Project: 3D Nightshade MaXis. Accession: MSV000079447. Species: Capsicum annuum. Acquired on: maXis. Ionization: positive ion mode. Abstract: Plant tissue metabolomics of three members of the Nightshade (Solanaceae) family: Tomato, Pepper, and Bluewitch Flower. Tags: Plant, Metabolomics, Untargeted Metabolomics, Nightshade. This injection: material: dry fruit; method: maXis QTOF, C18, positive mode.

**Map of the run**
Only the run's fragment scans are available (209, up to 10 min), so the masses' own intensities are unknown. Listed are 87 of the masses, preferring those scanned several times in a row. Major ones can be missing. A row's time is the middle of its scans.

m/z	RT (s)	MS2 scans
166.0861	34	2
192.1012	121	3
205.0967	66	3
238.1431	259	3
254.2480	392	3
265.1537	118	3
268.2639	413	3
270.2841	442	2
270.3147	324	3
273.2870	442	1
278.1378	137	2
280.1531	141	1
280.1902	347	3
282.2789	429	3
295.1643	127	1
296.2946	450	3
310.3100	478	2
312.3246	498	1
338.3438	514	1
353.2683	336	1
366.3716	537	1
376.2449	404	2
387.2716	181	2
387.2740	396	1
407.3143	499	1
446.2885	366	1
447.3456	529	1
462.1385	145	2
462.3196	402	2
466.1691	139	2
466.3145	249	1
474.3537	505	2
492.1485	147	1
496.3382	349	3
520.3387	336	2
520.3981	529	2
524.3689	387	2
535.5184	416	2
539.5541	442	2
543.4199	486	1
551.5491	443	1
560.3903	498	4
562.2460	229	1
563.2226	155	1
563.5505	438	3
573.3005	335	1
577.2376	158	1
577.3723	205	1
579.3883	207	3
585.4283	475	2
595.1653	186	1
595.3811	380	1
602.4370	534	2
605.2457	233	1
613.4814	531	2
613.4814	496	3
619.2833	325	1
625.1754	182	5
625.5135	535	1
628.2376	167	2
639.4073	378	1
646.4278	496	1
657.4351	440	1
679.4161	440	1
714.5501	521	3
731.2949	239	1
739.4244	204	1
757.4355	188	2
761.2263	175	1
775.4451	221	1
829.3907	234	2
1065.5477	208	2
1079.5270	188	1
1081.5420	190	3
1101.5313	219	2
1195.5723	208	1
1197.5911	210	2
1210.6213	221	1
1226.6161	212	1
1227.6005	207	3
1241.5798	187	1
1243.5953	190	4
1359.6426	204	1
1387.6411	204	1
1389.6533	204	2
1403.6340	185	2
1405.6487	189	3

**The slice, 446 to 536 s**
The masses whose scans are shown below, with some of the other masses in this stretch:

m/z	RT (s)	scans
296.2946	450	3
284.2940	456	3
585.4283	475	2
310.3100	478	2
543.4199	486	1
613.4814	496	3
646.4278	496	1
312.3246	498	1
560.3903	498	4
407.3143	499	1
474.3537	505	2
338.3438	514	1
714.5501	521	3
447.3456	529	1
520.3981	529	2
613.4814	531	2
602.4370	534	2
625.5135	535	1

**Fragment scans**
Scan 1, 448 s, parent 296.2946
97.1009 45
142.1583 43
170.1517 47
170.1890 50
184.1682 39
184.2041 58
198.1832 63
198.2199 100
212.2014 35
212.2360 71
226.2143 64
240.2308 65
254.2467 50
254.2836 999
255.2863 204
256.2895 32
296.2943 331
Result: Likely formula C19H37NO ([M+H]+, ion C19H38NO+).
Peak formulas, by exact mass:
- 97.1009 C7H13+
- 142.1583 C9H20N+
- 170.1890 C11H24N+
- 184.2041 C12H26N+
- 198.1832 C12H24NO+ (loss of C7H14)
- 198.2199 C13H28N+ (loss of C6H10O)
- 212.2360 C14H30N+ (loss of C5H8O)
- 226.2143 C14H28NO+ (loss of C5H10)
- 240.2308 C15H30NO+ (loss of C4H8)
- 254.2467 C16H32NO+ (loss of C3H6)
- 254.2836 C17H36N+ (loss of C2H2O)
- 296.2943 C19H38NO+ precursor
Candidates for C19H37NO [M+H]+, with the chance of each:
- CCCCCCCCC=CCCCCCCCNC(C)=O (in silico) 19%
- other 81%

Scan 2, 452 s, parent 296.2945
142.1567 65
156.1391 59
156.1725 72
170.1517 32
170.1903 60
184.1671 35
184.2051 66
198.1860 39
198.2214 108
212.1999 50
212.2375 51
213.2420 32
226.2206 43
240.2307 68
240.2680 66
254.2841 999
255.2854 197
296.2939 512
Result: Likely formula C19H37NO ([M+H]+, ion C19H38NO+).
Peak formulas, by exact mass:
- 156.1391 C9H18NO+
- 170.1903 C11H24N+
- 184.2051 C12H26N+
- 198.2214 C13H28N+ (loss of C6H10O)
- 212.1999 C13H26NO+ (loss of C6H12)
- 212.2375 C14H30N+ (loss of C5H8O)
- 240.2307 C15H30NO+ (loss of C4H8)
- 240.2680 C16H34N+ (loss of C3H4O)
- 254.2841 C17H36N+ (loss of C2H2O)
- 296.2939 C19H38NO+ precursor
Candidates for C19H37NO [M+H]+, with the chance of each:
- CCCCCCCCC=CCCCCCCCNC(C)=O (in silico) 19%
- other 81%

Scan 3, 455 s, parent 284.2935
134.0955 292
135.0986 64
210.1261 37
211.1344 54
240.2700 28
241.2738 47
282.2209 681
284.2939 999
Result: Tentative composition C18H38NO+.

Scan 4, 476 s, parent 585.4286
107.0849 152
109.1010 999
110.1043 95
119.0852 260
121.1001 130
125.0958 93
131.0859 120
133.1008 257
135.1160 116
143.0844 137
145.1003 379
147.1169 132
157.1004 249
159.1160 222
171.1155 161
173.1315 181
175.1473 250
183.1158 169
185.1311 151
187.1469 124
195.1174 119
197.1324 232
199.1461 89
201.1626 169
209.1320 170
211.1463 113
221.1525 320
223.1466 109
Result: Likely formula C40H56O3 ([M+H]+, ion C40H57O3+). Likely class: Prenol lipids.
Peak formulas, by exact mass:
- 107.0849 C8H11+
- 109.1010 C8H13+
- 119.0852 C9H11+
- 121.1001 C9H13+
- 125.0958 C8H13O+
- 131.0859 C10H11+
- 133.1008 C10H13+
- 135.1160 C10H15+
- 143.0844 C11H11+
- 145.1003 C11H13+
- 147.1169 C11H15+
- 157.1004 C12H13+
- 159.1160 C12H15+
- 171.1155 C13H15+
- 173.1315 C13H17+
- 175.1473 C13H19+
- 183.1158 C14H15+
- 185.1311 C14H17+
- 187.1469 C14H19+
- 195.1174 C15H15+
- 197.1324 C15H17+
- 199.1461 C15H19+
- 201.1626 C15H21+
- 209.1320 C16H17+
- 211.1463 C16H19+
- 221.1525 C14H21O2+
- 223.1466 C17H19+
Candidates for C40H56O3 [M+H]+, with the chance of each:
- Antheraxanthin, CC(C=CC=C(C)C=CC1=C(C)CC(O)CC1(C)C)=CC=CC=C(C)C=CC=C(C)C=CC12OC1(C)CC(O)CC2(C)C 24%
- capsanthin, CC(C=CC=C(C)C=CC(=O)C1(C)CC(O)CC1(C)C)=CC=CC=C(C)C=CC=C(C)C=CC1=C(C)CC(O)CC1(C)C 21%
- CC(=O)CCCC(C)(C)C(=O)C=CC(C)=CC=CC(C)=CC=CC=C(C)C=CC=C(C)C=CC12OC1(C)CCCC2(C)C 4%
- other 51%

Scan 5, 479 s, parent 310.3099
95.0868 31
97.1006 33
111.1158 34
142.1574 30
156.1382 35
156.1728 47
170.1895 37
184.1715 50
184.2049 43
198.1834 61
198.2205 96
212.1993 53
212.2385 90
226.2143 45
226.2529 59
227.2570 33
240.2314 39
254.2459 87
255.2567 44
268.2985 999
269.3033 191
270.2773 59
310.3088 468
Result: Likely formula C20H39NO ([M+H]+, ion C20H40NO+). A better scan would help confirm this.
Peak formulas, by exact mass:
- 184.2049 C12H26N+
- 198.1834 C12H24NO+
- 198.2205 C13H28N+
- 212.1993 C13H26NO+ (loss of C7H14)
- 212.2385 C14H30N+ (loss of C6H10O)
- 226.2143 C14H28NO+ (loss of C6H12)
- 226.2529 C15H32N+ (loss of C5H8O)
- 254.2459 C16H32NO+ (loss of C4H8)
- 268.2985 C18H38N+ (loss of C2H2O)
- 270.2773 C17H36NO+ (loss of C3H4)
- 310.3088 C20H40NO+ precursor

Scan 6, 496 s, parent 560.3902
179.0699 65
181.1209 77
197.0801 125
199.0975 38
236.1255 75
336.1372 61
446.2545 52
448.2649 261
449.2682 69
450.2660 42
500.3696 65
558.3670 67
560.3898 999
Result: Likely formula C31H55NO6 ([M+Na]+, ion C31H55NNaO6+). A better scan would help confirm this.
Peak formulas, by exact mass:
- 179.0699 C10H11O3+
- 197.0801 C10H13O4+
- 199.0975 C10H15O4+
- 448.2649 C23H39NNaO6+
- 500.3696 C29H51NNaO4+ (loss of C2H4O2)
- 560.3898 C31H55NNaO6+ precursor

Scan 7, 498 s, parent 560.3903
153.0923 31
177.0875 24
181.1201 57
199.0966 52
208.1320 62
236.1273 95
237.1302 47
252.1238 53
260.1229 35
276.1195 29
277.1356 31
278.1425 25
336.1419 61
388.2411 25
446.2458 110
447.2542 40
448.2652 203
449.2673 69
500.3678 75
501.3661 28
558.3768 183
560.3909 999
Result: Likely formula C31H55NO6 ([M+Na]+, ion C31H55NNaO6+). A better scan would help confirm this.
Peak formulas, by exact mass:
- 177.0875 C9H14NaO2+
- 181.1201 C9H18NaO2+
- 199.0966 C10H15O4+
- 208.1320 C12H18NO2+
- 236.1273 C13H18NO3+
- 252.1238 C13H18NO4+
- 276.1195 C13H19NNaO4+
- 336.1419 C15H23NNaO6+
- 448.2652 C23H39NNaO6+
- 500.3678 C29H51NNaO4+ (loss of C2H4O2)
- 560.3909 C31H55NNaO6+ precursor

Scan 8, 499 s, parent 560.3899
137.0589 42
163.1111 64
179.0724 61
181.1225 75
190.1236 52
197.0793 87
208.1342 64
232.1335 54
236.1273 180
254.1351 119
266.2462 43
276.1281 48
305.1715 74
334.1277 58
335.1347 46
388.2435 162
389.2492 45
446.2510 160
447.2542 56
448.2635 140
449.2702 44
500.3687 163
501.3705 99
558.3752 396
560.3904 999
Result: Likely formula C31H55NO6 ([M+Na]+, ion C31H55NNaO6+).
Peak formulas, by exact mass:
- 137.0589 C8H9O2+
- 163.1111 C11H15O+
- 181.1225 C11H17O2+
- 190.1236 C12H16NO+
- 208.1342 C12H18NO2+
- 232.1335 C14H18NO2+
- 236.1273 C13H18NO3+
- 254.1351 C11H21NNaO4+
- 334.1277 C15H21NNaO6+
- 388.2435 C21H35NNaO4+
- 446.2510 C23H37NNaO6+
- 448.2635 C23H39NNaO6+
- 500.3687 C29H51NNaO4+ (loss of C2H4O2)
- 560.3904 C31H55NNaO6+ precursor

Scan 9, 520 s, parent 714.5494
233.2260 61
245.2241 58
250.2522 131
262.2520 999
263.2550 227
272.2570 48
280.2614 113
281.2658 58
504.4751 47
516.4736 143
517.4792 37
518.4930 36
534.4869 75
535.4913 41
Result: A weak lead: HexCer 34:2;O3, C40H75NO9, [M+H]+.
Peak formulas, by exact mass:
- 233.2260 C17H29+
- 245.2241 C18H29+
- 250.2522 C17H32N+
- 262.2520 C18H32N+
- 272.2570 C16H34NO2+
- 280.2614 C18H34NO+
- 504.4751 C33H62NO2+
- 534.4869 C34H64NO3+

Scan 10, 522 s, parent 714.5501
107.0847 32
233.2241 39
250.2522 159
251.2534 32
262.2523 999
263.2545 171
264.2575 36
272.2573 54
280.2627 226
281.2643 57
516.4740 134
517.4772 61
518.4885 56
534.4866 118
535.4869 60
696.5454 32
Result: A weak lead: HexCer 34:2;O3, C40H75NO9, [M+H]+.
Peak formulas, by exact mass:
- 250.2522 C17H32N+
- 262.2523 C18H32N+
- 272.2573 C16H34NO2+
- 280.2627 C18H34NO+
- 516.4740 C34H62NO2+
- 518.4885 C34H64NO2+
- 534.4866 C34H64NO3+
- 535.4869 C38H63O+

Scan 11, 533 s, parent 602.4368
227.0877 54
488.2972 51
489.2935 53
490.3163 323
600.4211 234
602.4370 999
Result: Tentative composition C34H61NNaO6+.
Peak formulas, by exact mass:
- 227.0877 C9H16NaO5+
- 488.2972 C26H43NNaO6+
- 490.3163 C26H45NNaO6+
- 602.4370 C34H61NNaO6+ precursor

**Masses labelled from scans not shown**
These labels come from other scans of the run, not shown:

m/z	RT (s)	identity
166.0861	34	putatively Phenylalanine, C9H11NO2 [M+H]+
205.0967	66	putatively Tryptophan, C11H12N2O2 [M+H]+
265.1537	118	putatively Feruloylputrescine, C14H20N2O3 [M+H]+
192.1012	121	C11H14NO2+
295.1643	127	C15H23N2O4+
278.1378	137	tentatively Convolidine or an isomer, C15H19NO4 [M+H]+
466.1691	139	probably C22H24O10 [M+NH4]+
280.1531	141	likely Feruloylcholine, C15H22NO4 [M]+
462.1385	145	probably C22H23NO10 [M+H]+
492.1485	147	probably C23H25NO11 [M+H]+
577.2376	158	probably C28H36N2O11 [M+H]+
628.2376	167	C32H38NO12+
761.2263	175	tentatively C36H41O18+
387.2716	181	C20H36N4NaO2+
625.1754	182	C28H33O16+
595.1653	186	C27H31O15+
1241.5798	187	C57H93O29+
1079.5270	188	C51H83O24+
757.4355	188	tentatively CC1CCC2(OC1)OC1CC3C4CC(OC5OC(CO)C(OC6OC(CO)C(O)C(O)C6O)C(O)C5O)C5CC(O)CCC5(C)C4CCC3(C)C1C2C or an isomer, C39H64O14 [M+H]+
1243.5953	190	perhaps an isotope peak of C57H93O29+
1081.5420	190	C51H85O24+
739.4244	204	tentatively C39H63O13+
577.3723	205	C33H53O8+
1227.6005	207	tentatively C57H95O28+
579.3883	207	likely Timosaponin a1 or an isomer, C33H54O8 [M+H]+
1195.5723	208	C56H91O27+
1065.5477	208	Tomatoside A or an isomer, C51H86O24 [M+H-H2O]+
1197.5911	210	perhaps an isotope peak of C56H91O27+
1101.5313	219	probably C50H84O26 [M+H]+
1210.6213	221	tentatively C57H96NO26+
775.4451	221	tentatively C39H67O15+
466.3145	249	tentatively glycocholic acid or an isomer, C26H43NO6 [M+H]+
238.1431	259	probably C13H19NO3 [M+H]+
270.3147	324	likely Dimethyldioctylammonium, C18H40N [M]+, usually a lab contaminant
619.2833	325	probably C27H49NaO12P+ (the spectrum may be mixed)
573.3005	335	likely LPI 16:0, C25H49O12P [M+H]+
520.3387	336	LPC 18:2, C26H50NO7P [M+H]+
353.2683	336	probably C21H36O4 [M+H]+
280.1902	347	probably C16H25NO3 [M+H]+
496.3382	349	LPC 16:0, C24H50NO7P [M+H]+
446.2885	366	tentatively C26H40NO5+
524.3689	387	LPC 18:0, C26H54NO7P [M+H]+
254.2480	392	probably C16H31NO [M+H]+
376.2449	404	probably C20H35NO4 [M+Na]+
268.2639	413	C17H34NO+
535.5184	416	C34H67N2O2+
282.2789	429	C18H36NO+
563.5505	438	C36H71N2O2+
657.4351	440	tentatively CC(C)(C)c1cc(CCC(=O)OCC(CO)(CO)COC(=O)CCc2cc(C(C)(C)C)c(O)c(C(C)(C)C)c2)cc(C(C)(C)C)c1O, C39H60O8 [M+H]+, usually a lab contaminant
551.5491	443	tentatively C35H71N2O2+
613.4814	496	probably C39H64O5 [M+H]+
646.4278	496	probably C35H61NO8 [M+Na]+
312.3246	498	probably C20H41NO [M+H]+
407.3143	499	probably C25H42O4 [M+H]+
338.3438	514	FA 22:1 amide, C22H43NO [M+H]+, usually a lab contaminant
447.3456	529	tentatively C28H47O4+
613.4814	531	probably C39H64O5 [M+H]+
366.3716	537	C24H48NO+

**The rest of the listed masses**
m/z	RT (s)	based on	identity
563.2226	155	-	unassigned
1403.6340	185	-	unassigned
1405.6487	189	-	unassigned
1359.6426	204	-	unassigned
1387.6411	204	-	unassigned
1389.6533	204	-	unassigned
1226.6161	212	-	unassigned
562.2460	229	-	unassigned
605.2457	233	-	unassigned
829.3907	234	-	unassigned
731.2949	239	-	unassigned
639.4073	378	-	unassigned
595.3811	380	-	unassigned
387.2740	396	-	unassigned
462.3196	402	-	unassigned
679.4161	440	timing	probably [M+Na]+ of the molecule that gives 657.4351 (C39H60O8), usually a lab contaminant
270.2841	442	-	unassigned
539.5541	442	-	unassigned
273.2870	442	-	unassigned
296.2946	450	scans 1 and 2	probably C19H37NO [M+H]+
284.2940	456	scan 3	tentatively C18H38NO+
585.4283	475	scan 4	probably C40H56O3 [M+H]+
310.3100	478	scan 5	probably C20H39NO [M+H]+
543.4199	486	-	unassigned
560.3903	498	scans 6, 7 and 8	probably C31H55NO6 [M+Na]+
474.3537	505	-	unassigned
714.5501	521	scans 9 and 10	tentatively HexCer 34:2;O3, C40H75NO9 [M+H]+
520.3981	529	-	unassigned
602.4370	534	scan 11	tentatively C34H61NNaO6+
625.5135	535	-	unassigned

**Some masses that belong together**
- At 440 s, 2 masses probably come from one molecule, tentatively CC(C)(C)c1cc(CCC(=O)OCC(CO)(CO)COC(=O)CCc2cc(C(C)(C)C)c(O)c(C(C)(C)C)c2)cc(C(C)(C)C)c1O (C39H60O8), usually a lab contaminant: 657.4351 [M+H]+ and 679.4161 [M+Na]+.